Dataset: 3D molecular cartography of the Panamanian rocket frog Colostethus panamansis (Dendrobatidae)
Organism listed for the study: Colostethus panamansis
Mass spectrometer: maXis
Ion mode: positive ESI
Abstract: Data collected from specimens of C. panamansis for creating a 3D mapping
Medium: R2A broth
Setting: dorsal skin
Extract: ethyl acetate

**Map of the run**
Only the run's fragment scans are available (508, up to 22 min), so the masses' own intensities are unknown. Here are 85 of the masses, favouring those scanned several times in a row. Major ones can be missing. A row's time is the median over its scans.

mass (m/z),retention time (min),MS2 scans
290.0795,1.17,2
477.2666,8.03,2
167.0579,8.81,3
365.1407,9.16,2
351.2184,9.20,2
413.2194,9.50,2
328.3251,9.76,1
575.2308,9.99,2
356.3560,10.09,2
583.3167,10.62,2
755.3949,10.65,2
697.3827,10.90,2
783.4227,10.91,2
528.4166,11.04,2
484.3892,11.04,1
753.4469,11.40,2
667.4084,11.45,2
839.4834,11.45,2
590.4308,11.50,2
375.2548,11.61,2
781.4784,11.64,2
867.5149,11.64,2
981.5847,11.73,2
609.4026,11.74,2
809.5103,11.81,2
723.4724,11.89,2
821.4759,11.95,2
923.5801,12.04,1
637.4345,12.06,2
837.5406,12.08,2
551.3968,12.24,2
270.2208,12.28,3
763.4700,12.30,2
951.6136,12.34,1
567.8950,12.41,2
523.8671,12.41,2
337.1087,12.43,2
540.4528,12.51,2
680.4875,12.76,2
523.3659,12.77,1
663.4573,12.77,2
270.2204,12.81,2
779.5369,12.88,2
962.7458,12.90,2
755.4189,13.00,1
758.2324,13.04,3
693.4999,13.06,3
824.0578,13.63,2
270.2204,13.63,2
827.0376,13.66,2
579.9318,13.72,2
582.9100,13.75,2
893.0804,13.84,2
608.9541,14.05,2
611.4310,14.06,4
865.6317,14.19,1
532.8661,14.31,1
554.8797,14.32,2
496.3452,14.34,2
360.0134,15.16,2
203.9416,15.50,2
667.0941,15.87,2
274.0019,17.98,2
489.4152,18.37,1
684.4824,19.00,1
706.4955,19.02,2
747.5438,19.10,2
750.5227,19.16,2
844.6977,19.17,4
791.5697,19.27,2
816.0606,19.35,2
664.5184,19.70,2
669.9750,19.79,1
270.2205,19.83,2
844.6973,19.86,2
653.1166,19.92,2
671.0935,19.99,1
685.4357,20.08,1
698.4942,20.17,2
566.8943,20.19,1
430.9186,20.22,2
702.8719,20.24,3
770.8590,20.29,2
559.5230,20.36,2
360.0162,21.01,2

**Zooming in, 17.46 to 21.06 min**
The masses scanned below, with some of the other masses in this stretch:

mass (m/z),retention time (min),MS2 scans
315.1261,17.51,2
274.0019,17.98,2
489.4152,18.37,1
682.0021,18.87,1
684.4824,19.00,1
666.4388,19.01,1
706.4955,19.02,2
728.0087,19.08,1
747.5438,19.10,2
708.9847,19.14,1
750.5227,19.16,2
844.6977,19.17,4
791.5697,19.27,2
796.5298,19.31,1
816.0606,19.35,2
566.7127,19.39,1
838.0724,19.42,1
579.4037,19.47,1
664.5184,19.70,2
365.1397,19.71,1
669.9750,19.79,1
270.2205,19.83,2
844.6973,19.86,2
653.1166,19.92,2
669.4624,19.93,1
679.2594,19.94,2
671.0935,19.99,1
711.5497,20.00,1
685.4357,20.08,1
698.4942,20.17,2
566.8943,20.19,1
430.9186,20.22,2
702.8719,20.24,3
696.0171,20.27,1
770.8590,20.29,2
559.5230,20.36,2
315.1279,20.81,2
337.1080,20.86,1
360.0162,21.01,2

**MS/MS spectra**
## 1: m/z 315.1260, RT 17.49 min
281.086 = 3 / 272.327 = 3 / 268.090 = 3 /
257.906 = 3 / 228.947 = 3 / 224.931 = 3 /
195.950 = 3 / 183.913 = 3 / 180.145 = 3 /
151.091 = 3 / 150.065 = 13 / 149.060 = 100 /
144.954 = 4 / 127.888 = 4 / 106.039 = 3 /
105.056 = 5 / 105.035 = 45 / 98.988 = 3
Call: Likely Diethylene glycol dibenzoate, O=C(OCCOCCOC(=O)c1ccccc1)c1ccccc1 or a close isomer (C18H18O5, [M+H]+). Estimated probability 0.87.
Structure candidates for C18H18O5 [M+H]+, most likely first:
  Diethylene glycol dibenzoate, O=C(OCCOCCOC(=O)c1ccccc1)c1ccccc1 (0.44)
  not listed (0.56)
Peak assignments:
  105.035 = C7H5O+
  105.056 = C4H9O3+
  149.060 = C9H9O2+

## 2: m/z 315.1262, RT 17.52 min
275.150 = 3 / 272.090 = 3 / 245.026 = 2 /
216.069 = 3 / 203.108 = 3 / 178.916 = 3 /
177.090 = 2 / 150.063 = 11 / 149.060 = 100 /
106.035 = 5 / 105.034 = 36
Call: Likely Diethylene glycol dibenzoate, O=C(OCCOCCOC(=O)c1ccccc1)c1ccccc1 or a close isomer (C18H18O5, [M+H]+). Estimated probability 0.88.
Structure candidates for C18H18O5 [M+H]+, most likely first:
  Diethylene glycol dibenzoate, O=C(OCCOCCOC(=O)c1ccccc1)c1ccccc1 (0.42)
  not listed (0.58)
Peak assignments:
  105.034 = C7H5O+
  149.060 = C9H9O2+

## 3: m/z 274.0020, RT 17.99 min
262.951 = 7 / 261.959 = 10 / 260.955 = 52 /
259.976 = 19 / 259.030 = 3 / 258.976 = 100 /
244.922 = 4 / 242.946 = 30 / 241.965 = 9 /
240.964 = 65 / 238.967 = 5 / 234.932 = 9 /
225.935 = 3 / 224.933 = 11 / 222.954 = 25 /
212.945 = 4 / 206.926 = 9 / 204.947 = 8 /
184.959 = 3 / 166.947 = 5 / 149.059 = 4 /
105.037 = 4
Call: Likely inorganic or metal-containing ion. Estimated probability 0.80.

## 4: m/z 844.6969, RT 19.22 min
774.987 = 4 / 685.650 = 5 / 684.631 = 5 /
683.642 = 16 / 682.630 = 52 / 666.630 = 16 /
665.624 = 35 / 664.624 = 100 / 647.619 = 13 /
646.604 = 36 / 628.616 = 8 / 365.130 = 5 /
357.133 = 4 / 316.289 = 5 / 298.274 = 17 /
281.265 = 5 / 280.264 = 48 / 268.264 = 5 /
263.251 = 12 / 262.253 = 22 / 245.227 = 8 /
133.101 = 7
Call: Tentative composition C48H94NO10+. A better scan would help confirm this. Estimated probability 0.69.
Peak assignments:
  133.101 = C10H13+
  245.227 = C18H29+
  262.253 = C18H32N+
  268.264 = C17H34NO+
  280.264 = C18H34NO+
  298.274 = C18H36NO2+
  664.624 = C42H82NO4+
  665.624 = C46H81O2+
  682.630 = C42H84NO5+
  684.631 = C45H82NO3+
  685.650 = C46H85O3+

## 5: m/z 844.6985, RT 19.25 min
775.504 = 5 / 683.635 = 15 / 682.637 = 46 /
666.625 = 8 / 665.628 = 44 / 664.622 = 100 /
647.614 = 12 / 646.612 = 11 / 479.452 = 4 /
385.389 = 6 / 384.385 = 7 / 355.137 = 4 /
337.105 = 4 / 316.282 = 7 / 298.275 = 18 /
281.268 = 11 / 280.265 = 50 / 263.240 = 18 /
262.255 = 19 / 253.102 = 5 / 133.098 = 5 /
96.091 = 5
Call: Likely formula C48H93NO10 ([M+H]+, ion C48H94NO10+). A better scan would help confirm this. Estimated probability 0.72.
Peak assignments:
  253.102 = C20H13+
  262.255 = C18H32N+
  263.240 = C18H31O+
  280.265 = C18H34NO+
  298.275 = C18H36NO2+
  316.282 = C18H38NO3+
  384.385 = C24H50NO2+
  646.612 = C42H80NO3+
  647.614 = C46H79O+
  664.622 = C42H82NO4+
  682.637 = C42H84NO5+
  683.635 = C46H83O3+

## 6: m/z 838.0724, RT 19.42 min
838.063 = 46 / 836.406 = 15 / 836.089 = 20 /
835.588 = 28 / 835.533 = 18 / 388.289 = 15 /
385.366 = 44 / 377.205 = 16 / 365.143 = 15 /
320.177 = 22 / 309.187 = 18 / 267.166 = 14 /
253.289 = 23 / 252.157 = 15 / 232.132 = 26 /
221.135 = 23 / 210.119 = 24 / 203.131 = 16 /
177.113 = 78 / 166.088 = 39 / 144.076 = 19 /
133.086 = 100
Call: No annotation.

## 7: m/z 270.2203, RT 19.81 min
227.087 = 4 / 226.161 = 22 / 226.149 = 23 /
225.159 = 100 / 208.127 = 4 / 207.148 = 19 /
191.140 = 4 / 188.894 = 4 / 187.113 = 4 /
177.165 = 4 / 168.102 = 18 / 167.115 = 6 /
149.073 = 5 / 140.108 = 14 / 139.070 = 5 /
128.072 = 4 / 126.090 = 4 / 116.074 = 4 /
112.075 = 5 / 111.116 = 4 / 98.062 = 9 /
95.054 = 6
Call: Tentative composition C14H28N3O2+. Estimated probability 0.74.
Peak assignments:
  111.116 = C8H15+
  112.075 = C6H10NO+
  126.090 = C7H12NO+
  128.072 = C6H10NO2+
  140.108 = C8H14NO+
  168.102 = C9H14NO2+
  207.148 = C12H19N2O+
  225.159 = C12H21N2O2+ loss of C2H7N

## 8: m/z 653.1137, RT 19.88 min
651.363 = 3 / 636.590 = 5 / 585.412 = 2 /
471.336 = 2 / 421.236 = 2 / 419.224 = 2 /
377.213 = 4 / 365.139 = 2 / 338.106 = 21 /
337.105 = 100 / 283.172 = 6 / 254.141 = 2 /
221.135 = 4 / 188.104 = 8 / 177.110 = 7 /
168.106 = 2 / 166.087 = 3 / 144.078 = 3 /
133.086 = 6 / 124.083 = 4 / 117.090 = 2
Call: Not annotated.

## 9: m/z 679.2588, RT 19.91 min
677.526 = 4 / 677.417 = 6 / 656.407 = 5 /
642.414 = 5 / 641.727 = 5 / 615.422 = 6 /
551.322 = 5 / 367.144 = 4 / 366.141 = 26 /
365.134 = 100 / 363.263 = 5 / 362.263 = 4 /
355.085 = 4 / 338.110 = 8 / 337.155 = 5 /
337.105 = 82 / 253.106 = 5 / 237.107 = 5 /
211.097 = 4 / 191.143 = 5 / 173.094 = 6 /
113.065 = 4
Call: Ranked ion formulas (unconfirmed): C31H44NaO15+ 0.12.

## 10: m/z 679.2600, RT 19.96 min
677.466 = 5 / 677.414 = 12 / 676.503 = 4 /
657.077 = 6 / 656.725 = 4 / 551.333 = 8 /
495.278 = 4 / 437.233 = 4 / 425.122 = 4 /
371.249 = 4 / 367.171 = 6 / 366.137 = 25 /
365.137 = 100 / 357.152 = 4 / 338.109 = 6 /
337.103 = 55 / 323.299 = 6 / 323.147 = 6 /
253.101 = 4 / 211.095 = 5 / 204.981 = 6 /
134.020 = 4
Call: Ranked ion formulas (unconfirmed): C33H43O15+ 0.34.

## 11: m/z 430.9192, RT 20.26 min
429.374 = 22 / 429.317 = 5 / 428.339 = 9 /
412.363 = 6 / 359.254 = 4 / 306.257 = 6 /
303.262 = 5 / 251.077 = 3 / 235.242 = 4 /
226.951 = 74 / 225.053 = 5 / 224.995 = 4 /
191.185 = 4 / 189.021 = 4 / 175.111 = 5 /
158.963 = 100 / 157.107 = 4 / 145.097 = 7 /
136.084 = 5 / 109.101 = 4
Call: Likely inorganic or metal-containing ion. A better scan would help confirm this. Estimated probability 0.60.

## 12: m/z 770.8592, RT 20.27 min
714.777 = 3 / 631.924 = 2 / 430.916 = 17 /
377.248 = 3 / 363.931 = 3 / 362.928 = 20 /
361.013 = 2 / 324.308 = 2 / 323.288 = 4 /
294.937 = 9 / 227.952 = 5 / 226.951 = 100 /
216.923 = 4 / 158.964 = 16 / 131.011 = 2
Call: Reads as salt cluster ion (C11H7O18F6Na10+). A better scan would help confirm this. Estimated probability 0.75.

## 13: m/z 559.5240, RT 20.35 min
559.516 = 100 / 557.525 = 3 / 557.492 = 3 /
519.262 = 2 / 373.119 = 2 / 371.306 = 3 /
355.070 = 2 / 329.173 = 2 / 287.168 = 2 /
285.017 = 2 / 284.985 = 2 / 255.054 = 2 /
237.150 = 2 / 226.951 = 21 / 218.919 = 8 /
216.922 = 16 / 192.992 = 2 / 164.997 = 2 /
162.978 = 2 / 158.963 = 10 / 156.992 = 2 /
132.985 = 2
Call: Likely inorganic or metal-containing ion. A better scan would help confirm this. Estimated probability 0.61.

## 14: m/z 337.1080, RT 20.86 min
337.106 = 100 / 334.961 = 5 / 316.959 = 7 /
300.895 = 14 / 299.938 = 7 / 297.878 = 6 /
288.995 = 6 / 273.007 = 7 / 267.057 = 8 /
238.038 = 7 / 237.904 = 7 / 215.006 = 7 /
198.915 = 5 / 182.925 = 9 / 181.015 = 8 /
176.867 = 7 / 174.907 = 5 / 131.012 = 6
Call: Ion formula C18H18NaO5+; adduct and structure open. Another ion of the same compound would help confirm this.

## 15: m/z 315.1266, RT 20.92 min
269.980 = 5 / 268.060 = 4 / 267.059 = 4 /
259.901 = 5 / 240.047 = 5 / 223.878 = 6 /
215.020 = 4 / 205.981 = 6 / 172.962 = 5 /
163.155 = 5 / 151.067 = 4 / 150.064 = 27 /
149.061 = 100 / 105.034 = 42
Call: Likely Diethylene glycol dibenzoate, O=C(OCCOCCOC(=O)c1ccccc1)c1ccccc1 or a close isomer (C18H18O5, [M+H]+). Estimated probability 0.87.
Structure candidates for C18H18O5 [M+H]+, most likely first:
  Diethylene glycol dibenzoate, O=C(OCCOCCOC(=O)c1ccccc1)c1ccccc1 (0.43)
  not listed (0.57)
Peak assignments:
  105.034 = C7H5O+
  149.061 = C9H9O2+

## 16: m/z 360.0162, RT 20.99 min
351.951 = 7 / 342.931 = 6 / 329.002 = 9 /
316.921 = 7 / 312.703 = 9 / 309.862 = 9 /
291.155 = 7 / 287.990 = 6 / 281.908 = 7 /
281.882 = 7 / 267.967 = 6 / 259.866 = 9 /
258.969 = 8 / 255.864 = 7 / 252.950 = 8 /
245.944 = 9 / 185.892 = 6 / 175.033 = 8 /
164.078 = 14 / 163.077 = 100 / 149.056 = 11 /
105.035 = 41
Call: No confident match or formula.

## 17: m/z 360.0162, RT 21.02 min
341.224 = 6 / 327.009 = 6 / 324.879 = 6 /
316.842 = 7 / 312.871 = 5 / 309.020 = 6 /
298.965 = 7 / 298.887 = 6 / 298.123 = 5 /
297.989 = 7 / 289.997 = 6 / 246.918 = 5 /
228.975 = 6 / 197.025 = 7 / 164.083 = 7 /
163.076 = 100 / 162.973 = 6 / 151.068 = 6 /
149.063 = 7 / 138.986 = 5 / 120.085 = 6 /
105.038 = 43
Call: Not annotated.

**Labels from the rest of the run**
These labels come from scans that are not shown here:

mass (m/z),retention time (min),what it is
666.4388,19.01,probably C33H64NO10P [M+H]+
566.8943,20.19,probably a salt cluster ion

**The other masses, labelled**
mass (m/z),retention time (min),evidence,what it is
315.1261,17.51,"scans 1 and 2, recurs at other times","likely Diethylene glycol dibenzoate or an isomer, C18H18O5 [M+H]+, usually a lab contaminant (perhaps background, or a peak's tail)"
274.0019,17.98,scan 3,probably an inorganic or metal-containing ion
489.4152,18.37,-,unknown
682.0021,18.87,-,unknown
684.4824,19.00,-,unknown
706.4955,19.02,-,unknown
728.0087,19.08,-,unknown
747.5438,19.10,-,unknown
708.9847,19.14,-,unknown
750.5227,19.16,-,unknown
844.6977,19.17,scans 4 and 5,probably C48H93NO10 [M+H]+
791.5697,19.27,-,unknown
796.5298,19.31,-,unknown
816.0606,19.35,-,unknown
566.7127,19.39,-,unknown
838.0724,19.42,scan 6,unknown
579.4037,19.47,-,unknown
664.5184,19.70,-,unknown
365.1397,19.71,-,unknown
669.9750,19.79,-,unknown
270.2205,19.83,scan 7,tentatively C14H28N3O2+
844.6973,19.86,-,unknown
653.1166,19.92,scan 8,unknown
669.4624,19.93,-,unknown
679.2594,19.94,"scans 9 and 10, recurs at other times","unknown (perhaps background, or a peak's tail)"
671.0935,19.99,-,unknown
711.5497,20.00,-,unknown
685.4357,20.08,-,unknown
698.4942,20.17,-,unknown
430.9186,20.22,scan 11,probably an inorganic or metal-containing ion
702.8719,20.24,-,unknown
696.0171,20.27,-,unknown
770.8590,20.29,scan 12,probably a salt cluster ion
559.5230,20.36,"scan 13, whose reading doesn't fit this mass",unknown
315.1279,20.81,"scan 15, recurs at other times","likely Diethylene glycol dibenzoate or an isomer, C18H18O5 [M+H]+, usually a lab contaminant (perhaps background, or a peak's tail)"
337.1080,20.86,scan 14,probably C18H18NaO5+
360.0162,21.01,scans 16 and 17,unknown